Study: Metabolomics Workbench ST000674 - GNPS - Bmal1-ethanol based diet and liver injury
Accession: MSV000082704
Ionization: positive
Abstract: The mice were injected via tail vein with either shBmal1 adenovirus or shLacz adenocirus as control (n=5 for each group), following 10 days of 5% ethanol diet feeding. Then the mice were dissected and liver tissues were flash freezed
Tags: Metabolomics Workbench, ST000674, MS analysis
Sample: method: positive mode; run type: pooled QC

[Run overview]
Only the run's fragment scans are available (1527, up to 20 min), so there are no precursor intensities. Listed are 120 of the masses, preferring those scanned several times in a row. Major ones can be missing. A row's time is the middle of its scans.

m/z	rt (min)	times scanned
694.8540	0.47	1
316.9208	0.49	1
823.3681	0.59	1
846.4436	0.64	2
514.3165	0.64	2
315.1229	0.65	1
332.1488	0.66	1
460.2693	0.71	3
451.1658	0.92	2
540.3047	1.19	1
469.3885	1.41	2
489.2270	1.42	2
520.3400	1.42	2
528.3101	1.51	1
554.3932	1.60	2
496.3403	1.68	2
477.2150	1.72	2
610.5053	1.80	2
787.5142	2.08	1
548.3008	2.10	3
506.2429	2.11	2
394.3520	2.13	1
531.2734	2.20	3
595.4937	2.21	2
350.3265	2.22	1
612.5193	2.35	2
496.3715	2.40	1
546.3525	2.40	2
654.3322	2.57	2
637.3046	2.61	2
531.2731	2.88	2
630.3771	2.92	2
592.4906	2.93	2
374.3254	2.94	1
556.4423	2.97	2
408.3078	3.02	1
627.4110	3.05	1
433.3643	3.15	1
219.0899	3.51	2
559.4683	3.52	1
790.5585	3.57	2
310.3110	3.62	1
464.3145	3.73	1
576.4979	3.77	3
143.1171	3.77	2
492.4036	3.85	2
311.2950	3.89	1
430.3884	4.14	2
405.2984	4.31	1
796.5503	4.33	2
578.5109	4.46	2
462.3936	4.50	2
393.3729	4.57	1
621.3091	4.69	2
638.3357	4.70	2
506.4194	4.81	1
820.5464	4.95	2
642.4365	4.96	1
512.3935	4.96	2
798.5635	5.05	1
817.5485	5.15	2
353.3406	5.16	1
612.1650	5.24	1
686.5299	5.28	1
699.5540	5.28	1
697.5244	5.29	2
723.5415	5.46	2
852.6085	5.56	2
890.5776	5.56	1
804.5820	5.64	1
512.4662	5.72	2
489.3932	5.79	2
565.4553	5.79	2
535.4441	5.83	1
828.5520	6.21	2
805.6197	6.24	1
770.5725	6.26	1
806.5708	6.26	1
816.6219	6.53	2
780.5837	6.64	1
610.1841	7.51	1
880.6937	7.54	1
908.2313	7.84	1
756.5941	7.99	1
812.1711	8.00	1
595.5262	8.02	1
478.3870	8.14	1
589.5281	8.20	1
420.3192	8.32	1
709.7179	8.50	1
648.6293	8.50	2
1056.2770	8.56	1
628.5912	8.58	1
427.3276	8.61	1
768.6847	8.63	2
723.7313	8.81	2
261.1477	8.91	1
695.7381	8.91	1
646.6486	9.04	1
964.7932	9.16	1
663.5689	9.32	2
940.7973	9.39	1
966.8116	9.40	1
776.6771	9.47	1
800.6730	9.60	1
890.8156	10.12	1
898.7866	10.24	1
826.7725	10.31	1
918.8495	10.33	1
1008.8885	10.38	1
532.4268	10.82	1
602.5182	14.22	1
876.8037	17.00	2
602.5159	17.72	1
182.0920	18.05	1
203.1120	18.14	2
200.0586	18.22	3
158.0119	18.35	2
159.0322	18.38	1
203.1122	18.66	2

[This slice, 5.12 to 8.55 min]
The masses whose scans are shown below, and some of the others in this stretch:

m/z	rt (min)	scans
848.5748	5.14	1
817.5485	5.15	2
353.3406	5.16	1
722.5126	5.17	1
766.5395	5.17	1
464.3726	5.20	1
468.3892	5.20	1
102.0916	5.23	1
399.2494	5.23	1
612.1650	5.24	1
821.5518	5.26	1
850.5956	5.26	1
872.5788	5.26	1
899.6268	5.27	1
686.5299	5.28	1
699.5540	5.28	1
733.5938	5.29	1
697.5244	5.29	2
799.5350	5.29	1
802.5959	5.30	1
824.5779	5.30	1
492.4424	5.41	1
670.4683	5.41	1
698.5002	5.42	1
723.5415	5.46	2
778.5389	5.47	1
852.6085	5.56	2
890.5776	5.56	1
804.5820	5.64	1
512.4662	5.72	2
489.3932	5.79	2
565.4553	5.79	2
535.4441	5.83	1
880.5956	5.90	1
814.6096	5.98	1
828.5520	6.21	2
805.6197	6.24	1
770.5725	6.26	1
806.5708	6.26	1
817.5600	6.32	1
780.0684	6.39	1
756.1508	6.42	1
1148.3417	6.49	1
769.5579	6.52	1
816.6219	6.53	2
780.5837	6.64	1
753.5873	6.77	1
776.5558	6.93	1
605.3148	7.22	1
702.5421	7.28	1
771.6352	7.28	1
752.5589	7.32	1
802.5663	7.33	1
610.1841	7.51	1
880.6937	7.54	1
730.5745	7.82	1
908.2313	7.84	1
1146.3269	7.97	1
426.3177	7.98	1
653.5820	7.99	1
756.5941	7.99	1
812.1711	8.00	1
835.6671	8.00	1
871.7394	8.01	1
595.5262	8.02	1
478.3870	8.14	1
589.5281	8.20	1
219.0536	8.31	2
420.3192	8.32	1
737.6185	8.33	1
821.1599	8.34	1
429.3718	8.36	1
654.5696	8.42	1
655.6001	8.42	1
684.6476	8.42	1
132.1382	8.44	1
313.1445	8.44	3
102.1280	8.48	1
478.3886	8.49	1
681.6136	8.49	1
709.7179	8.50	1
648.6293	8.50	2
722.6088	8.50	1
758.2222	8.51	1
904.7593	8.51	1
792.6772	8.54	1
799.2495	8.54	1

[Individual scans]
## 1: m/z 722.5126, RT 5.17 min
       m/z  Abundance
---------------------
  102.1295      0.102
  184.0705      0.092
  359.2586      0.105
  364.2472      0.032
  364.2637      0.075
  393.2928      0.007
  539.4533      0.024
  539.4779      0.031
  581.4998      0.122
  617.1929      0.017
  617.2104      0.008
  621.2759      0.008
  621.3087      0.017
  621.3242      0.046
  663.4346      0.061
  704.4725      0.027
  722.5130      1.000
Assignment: Peaks explained: 364.2472 C21H34NO4+, 359.2586 C23H35O3+. Ion formula C41H73NO7P+; adduct and structure open.

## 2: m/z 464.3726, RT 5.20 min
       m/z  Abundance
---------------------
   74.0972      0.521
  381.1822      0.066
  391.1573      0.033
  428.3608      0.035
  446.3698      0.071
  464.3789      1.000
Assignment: By mass alone: 74.0972 C4H12N+. Formula candidates: C28H50NO4+ 0.44. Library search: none.

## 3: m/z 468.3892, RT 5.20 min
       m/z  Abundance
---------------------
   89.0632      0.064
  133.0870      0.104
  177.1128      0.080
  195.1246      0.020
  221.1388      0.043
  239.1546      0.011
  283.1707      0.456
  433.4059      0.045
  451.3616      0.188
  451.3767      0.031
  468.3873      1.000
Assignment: Ion formula probably C24H54NO7+. This spectrum alone may not be enough to confirm it.

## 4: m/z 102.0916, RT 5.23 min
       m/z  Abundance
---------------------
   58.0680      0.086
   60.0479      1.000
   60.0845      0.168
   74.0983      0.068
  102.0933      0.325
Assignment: Ion formula probably C5H12NO+.

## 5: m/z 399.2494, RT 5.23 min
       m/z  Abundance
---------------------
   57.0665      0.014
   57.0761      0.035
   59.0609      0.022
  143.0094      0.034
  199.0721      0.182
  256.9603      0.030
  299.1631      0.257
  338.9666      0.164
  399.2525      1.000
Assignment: Tri(butoxyethyl)phosphate, CCCCOCCOP(=O)(OCCOCCCC)OCCOCCCC or a close isomer (C18H39O7P, [M+H]+).

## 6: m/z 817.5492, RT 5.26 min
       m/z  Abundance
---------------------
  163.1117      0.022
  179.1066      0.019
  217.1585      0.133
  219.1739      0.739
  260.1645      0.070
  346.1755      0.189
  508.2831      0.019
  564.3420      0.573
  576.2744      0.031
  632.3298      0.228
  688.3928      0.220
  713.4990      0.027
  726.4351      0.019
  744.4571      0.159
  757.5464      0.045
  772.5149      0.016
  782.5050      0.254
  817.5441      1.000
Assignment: Fragments: 744.4571 C44H62N3O7+, 564.3420 C33H46N3O5+, 346.1755 C18H24N3O4+, 219.1739 C15H23O+. C48H73N4O7+; most likely C48H69N3O7 as [M+NH4]+. No structure assigned. (p = 0.74). Likely class: Benzene and substituted derivatives.
Candidates for C48H69N3O7 [M+NH4]+, with the chance of each: 12% CC(C)(C)c1cc(Cn2c(=O)n(Cc3cc(C(C)(C)C)c(O)c(C(C)(C)C)c3)c(=O)n(C(O)c3cc(C(C)(C)C)c(O)c(C(C)(C)C)c3)c2=O)cc(C(C)(C)C)c1O (in silico) | 4% CC(C)(C)c1cc(Cn2c(=O)n(Cc3cc(C(C)(C)C)c(O)c(C(C)(C)C)c3)c(=O)n(Cc3cc(C(C)(C)C)c(O)c(C(C)(C)CO)c3)c2=O)cc(C(C)(C)C)c1O (in silico) | 84% none of these

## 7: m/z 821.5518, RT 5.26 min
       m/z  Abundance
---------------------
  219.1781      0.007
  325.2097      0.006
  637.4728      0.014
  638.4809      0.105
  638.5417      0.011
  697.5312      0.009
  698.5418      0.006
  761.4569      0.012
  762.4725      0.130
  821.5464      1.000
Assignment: Ion formula probably C44H80NNaO9P+. What was isolated is the M+1 isotope of that ion. (p = 0.51)

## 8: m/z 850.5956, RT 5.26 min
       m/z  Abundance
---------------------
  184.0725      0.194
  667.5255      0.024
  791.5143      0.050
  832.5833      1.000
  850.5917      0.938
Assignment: Likely the lipid PC 40:6;O (C48H84NO9P, [M+H]+). (p = 0.86)

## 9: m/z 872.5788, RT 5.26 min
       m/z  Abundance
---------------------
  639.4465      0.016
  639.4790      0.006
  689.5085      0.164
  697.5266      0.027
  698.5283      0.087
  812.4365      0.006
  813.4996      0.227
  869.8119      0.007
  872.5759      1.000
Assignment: Appears at about the same time as scan 8, and together they fit one molecule, C48H84NO9P, as [M+H]+ there and [M+Na]+ here. That would make the ion C48H84NNaO9P+.

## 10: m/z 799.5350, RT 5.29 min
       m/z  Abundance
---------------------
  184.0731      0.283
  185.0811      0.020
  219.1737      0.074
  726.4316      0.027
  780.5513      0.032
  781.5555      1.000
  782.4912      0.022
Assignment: Ion formula probably C48H71N4O6+. Another ion of the same compound would help confirm this.

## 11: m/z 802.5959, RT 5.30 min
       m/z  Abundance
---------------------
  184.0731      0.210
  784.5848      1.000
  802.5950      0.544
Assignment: Mass differences fit H2O to 784.5848. Likely the lipid PC 36:2;O (C44H84NO9P, [M+H]+). This scan alone may not settle the call. (p = 0.74)

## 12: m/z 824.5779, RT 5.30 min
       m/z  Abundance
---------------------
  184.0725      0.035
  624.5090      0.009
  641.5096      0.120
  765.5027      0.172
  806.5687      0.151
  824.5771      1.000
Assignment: Appears at about the same time as scan 11, and the two masses fit one molecule, C44H84NO9P, as [M+H]+ there and [M+Na]+ here. Without that clue: Mass differences fit H2O to 806.5687. Ion formula probably C46H83NO9P+. (p = 0.59)

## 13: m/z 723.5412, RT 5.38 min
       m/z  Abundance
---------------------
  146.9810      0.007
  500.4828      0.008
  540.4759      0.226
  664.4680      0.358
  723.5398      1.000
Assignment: Mass differences fit C3H9N to 664.4680. A weak lead: SM 34:2;O2, C39H77N2O6P, [M+Na]+. (p = 0.55)

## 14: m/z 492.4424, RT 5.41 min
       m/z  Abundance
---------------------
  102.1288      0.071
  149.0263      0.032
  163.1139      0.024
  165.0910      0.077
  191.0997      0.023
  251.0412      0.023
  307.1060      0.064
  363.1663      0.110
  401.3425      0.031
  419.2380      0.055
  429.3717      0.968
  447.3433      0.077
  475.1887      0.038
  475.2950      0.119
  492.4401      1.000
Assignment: Formula candidates: C31H58NO3+ 0.50. Assuming C31H58NO3+: assigned ions: 429.3717 C29H49O2+, 165.0910 C10H13O2+, 102.1288 C6H16N+. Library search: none.

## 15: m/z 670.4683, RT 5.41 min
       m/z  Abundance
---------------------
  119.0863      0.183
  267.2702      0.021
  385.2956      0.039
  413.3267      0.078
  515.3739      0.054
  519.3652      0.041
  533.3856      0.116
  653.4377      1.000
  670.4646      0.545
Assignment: Fragments: 533.3856 C32H53O6+, 119.0863 C9H11+. C40H64NO7+; most likely C40H60O7 as [M+NH4]+. No structure assigned.

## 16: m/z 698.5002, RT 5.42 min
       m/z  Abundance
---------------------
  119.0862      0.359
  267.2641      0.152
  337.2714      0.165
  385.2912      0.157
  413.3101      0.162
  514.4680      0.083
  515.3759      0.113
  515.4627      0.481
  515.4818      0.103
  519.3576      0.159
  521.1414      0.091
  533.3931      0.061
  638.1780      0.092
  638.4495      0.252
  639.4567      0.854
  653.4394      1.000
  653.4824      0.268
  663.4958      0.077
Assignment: Mass differences fit CH3NO to 653.4824. By mass alone: 119.0862 C9H11+. No formula scored well. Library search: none.

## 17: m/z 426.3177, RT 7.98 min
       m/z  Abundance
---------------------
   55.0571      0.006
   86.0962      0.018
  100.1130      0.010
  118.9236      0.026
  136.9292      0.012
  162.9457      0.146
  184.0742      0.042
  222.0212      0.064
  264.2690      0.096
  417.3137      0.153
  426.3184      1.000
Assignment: By mass alone: 100.1130 C6H14N+, 86.0962 C5H12N+. No formula scored well. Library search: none.

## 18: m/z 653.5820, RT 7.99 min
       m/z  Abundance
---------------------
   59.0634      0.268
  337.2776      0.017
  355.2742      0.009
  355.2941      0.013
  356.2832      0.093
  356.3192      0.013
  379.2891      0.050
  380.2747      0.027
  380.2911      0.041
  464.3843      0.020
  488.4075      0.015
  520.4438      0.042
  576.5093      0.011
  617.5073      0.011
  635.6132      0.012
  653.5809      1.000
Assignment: Ion formula C39H77N2O5+; adduct and structure open. Another ion of the same compound would help confirm this.

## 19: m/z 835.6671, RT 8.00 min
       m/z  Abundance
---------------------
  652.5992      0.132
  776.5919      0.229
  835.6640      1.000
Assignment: C47H93N2NaO6P+; most likely C47H93N2O6P as [M+Na]+. No structure assigned. (p = 0.75)

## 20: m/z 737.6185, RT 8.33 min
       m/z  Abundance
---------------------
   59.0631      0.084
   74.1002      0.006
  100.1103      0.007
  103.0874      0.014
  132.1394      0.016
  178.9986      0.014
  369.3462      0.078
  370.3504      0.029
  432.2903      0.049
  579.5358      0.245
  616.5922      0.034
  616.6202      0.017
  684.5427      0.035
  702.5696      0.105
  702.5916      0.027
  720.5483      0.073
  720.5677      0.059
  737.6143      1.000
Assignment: By mass alone: 132.1394 C7H18NO+, 103.0874 C4H11N2O+. No formula scored well. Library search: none.

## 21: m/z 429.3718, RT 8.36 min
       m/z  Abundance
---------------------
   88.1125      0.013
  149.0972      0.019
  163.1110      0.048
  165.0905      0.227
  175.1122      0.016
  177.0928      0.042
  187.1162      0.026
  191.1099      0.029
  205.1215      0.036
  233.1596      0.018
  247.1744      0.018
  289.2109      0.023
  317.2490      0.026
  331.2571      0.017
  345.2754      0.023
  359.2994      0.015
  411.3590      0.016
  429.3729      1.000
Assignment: Formula candidates: C29H49O2+ 0.77. Assuming C29H49O2+: fragment formulas: 317.2490 C21H33O2+, 205.1215 C13H17O2+, 165.0905 C10H13O2+, 149.0972 C10H13O+. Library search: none.

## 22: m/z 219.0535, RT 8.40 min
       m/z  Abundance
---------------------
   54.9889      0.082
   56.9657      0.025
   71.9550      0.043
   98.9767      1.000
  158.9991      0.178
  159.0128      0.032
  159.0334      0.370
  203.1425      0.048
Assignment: Likely metal adduct ion. (p = 0.60)

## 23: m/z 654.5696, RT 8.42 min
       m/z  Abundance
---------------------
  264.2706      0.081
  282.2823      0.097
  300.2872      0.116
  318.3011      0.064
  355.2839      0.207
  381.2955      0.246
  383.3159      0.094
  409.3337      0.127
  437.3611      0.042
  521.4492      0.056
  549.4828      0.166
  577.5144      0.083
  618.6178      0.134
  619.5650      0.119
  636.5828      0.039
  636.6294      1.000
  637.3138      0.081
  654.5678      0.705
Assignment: Ion formula probably C39H76NO6+. This scan alone may not settle the call.

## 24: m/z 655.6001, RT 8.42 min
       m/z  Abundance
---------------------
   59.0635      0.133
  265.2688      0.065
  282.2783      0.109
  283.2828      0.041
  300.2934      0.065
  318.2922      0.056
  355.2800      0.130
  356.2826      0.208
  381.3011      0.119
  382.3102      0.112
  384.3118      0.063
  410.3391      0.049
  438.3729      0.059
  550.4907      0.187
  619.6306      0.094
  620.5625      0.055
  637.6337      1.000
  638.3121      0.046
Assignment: Ion formula probably C39H79N2O5+. Another ion of the same compound would help confirm this.

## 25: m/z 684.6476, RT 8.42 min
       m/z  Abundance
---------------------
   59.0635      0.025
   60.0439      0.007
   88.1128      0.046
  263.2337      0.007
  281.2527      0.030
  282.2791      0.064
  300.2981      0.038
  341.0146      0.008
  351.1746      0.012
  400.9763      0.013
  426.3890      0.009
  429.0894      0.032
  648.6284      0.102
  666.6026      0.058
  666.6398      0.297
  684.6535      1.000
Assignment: Mass differences fit H2O to 666.6398, 2 H2O to 648.6284. Fragment formulas: 666.6398 C42H84NO4+, 648.6284 C42H82NO3+, 282.2791 C18H36NO+. A weak lead: Cer 42:0;O4, C42H85NO5, [M+H]+. (p = 0.53)

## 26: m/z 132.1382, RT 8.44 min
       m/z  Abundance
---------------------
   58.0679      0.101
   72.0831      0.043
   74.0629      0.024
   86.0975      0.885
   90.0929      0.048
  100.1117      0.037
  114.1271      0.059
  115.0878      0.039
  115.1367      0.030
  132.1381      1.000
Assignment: Mass differences fit C2H6O to 86.0975. C7H18NO+; most likely C7H17NO as [M+H]+. No structure assigned. This scan alone may not settle the call. (p = 0.86)

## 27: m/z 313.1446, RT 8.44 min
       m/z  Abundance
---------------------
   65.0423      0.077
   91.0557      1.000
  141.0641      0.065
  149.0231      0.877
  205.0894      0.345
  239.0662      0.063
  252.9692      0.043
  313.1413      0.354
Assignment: Ion formula C19H21O4+; adduct and structure open. This scan alone may not settle the call.

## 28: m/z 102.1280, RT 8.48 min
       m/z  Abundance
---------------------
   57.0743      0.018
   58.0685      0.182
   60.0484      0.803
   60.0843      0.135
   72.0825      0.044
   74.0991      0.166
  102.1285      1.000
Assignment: Ion formula probably C6H16N+. Much of the strong signal is not assigned to this ion.

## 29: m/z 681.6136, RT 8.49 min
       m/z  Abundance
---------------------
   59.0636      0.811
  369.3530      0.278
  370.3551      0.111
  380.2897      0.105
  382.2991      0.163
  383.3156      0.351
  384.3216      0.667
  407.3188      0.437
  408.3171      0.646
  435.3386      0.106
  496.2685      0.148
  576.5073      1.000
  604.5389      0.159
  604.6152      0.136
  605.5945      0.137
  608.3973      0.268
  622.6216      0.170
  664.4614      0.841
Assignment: Ion formula C41H81N2O5+; adduct and structure open. Another ion of the same compound would help confirm this.

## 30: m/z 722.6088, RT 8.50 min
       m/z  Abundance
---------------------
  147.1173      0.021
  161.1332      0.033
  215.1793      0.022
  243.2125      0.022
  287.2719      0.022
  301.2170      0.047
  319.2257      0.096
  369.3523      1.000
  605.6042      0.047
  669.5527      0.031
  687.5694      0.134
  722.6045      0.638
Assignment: Formula candidates: C47H80NO4+ 0.89. Assuming C47H80NO4+: fragments: 687.5694 C47H75O3+, 369.3523 C27H45+. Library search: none.

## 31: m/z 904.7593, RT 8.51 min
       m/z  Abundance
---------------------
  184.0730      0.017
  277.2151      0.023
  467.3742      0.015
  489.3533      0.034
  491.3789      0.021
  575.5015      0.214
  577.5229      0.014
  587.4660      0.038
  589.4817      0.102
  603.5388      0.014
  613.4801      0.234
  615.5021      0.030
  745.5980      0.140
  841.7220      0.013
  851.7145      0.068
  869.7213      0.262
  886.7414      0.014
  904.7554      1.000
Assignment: Mass differences fit H2O + NH3 to 869.7213. No formula scored well. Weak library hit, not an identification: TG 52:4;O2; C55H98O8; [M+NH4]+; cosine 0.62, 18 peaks.

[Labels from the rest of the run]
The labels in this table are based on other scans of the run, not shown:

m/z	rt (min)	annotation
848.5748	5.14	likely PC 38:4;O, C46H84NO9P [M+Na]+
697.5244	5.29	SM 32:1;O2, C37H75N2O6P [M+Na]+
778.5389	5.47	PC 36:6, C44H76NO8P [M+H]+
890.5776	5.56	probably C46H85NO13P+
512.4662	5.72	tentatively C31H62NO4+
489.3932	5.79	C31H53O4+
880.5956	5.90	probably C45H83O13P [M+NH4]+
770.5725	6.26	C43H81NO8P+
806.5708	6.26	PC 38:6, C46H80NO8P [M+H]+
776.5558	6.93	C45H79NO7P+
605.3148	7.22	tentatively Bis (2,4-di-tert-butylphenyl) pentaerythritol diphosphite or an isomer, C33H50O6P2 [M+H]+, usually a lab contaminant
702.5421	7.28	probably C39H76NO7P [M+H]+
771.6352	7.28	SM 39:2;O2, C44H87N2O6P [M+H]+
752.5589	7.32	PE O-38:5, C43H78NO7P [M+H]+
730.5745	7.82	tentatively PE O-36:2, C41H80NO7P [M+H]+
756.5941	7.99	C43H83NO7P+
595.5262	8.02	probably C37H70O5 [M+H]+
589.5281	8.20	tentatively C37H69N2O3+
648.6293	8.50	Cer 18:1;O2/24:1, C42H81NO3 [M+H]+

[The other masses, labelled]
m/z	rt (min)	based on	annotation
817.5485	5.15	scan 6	probably C48H69N3O7 [M+NH4]+
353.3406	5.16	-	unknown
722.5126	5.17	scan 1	probably C41H73NO7P+
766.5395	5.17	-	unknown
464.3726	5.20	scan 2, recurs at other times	unknown (perhaps background, or a peak's tail)
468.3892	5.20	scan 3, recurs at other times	tentatively C24H54NO7+ (perhaps background, or a peak's tail)
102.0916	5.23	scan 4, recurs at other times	tentatively C5H12NO+ (perhaps background, or a peak's tail)
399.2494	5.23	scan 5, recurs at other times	likely Tri(butoxyethyl)phosphate or an isomer, C18H39O7P [M+H]+, usually a lab contaminant (perhaps background, or a peak's tail)
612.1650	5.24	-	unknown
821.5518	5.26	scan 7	perhaps an isotope peak of C44H80NNaO9P+
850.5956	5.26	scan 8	likely PC 40:6;O, C48H84NO9P [M+H]+
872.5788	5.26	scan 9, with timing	probably [M+Na]+ of the molecule that gives 850.5956 (likely PC 40:6;O)
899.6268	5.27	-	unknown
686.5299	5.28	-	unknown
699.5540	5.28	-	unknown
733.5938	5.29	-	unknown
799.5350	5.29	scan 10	tentatively C48H71N4O6+
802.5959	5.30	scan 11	likely PC 36:2;O, C44H84NO9P [M+H]+
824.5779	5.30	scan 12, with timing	tentatively C46H83NO9P+, though it may just be [M+Na]+ of the molecule that gives 802.5959 (likely PC 36:2;O)
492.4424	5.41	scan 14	unknown
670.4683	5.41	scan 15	probably C40H60O7 [M+NH4]+
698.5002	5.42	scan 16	unknown
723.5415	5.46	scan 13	tentatively SM 34:2;O2, C39H77N2O6P [M+Na]+
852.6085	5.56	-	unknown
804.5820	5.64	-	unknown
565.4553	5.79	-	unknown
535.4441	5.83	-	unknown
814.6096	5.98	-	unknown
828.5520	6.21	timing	probably [M+Na]+ of the molecule that gives 806.5708 (PC 38:6)
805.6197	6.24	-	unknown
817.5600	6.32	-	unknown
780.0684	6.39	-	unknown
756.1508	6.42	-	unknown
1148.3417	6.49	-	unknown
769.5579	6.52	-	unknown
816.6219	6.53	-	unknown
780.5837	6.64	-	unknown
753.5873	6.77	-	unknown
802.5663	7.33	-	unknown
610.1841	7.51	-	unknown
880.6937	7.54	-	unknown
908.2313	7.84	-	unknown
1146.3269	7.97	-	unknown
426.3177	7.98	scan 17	unknown
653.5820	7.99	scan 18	probably C39H77N2O5+
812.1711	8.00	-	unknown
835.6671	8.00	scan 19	probably C47H93N2O6P [M+Na]+
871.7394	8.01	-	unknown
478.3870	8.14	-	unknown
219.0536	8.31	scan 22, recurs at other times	probably a metal adduct ion (perhaps background, or a peak's tail)
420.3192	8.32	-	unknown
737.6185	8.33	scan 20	unknown
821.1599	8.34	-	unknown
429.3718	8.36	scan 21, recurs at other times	unknown (perhaps background, or a peak's tail)
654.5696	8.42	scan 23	tentatively C39H76NO6+
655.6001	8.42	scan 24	tentatively C39H79N2O5+
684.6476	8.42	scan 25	tentatively Cer 42:0;O4, C42H85NO5 [M+H]+
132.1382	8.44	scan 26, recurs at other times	probably C7H17NO [M+H]+ (perhaps background, or a peak's tail)
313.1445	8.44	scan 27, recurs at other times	probably C19H21O4+ (perhaps background, or a peak's tail)
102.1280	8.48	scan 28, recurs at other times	tentatively C6H16N+ (the spectrum may be mixed) (perhaps background, or a peak's tail)
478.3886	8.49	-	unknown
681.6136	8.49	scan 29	probably C41H81N2O5+
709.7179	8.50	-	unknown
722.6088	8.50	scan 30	unknown
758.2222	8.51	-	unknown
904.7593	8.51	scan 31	unknown
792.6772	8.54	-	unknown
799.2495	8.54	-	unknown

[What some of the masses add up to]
- At 5.26 min, 2 masses probably come from one molecule, likely PC 40:6;O (C48H84NO9P): 850.5956 [M+H]+ and 872.5788 [M+Na]+.
- At 6.26 min, 2 masses probably come from one molecule, PC 38:6 (C46H80NO8P): 806.5708 [M+H]+ and 828.5520 [M+Na]+.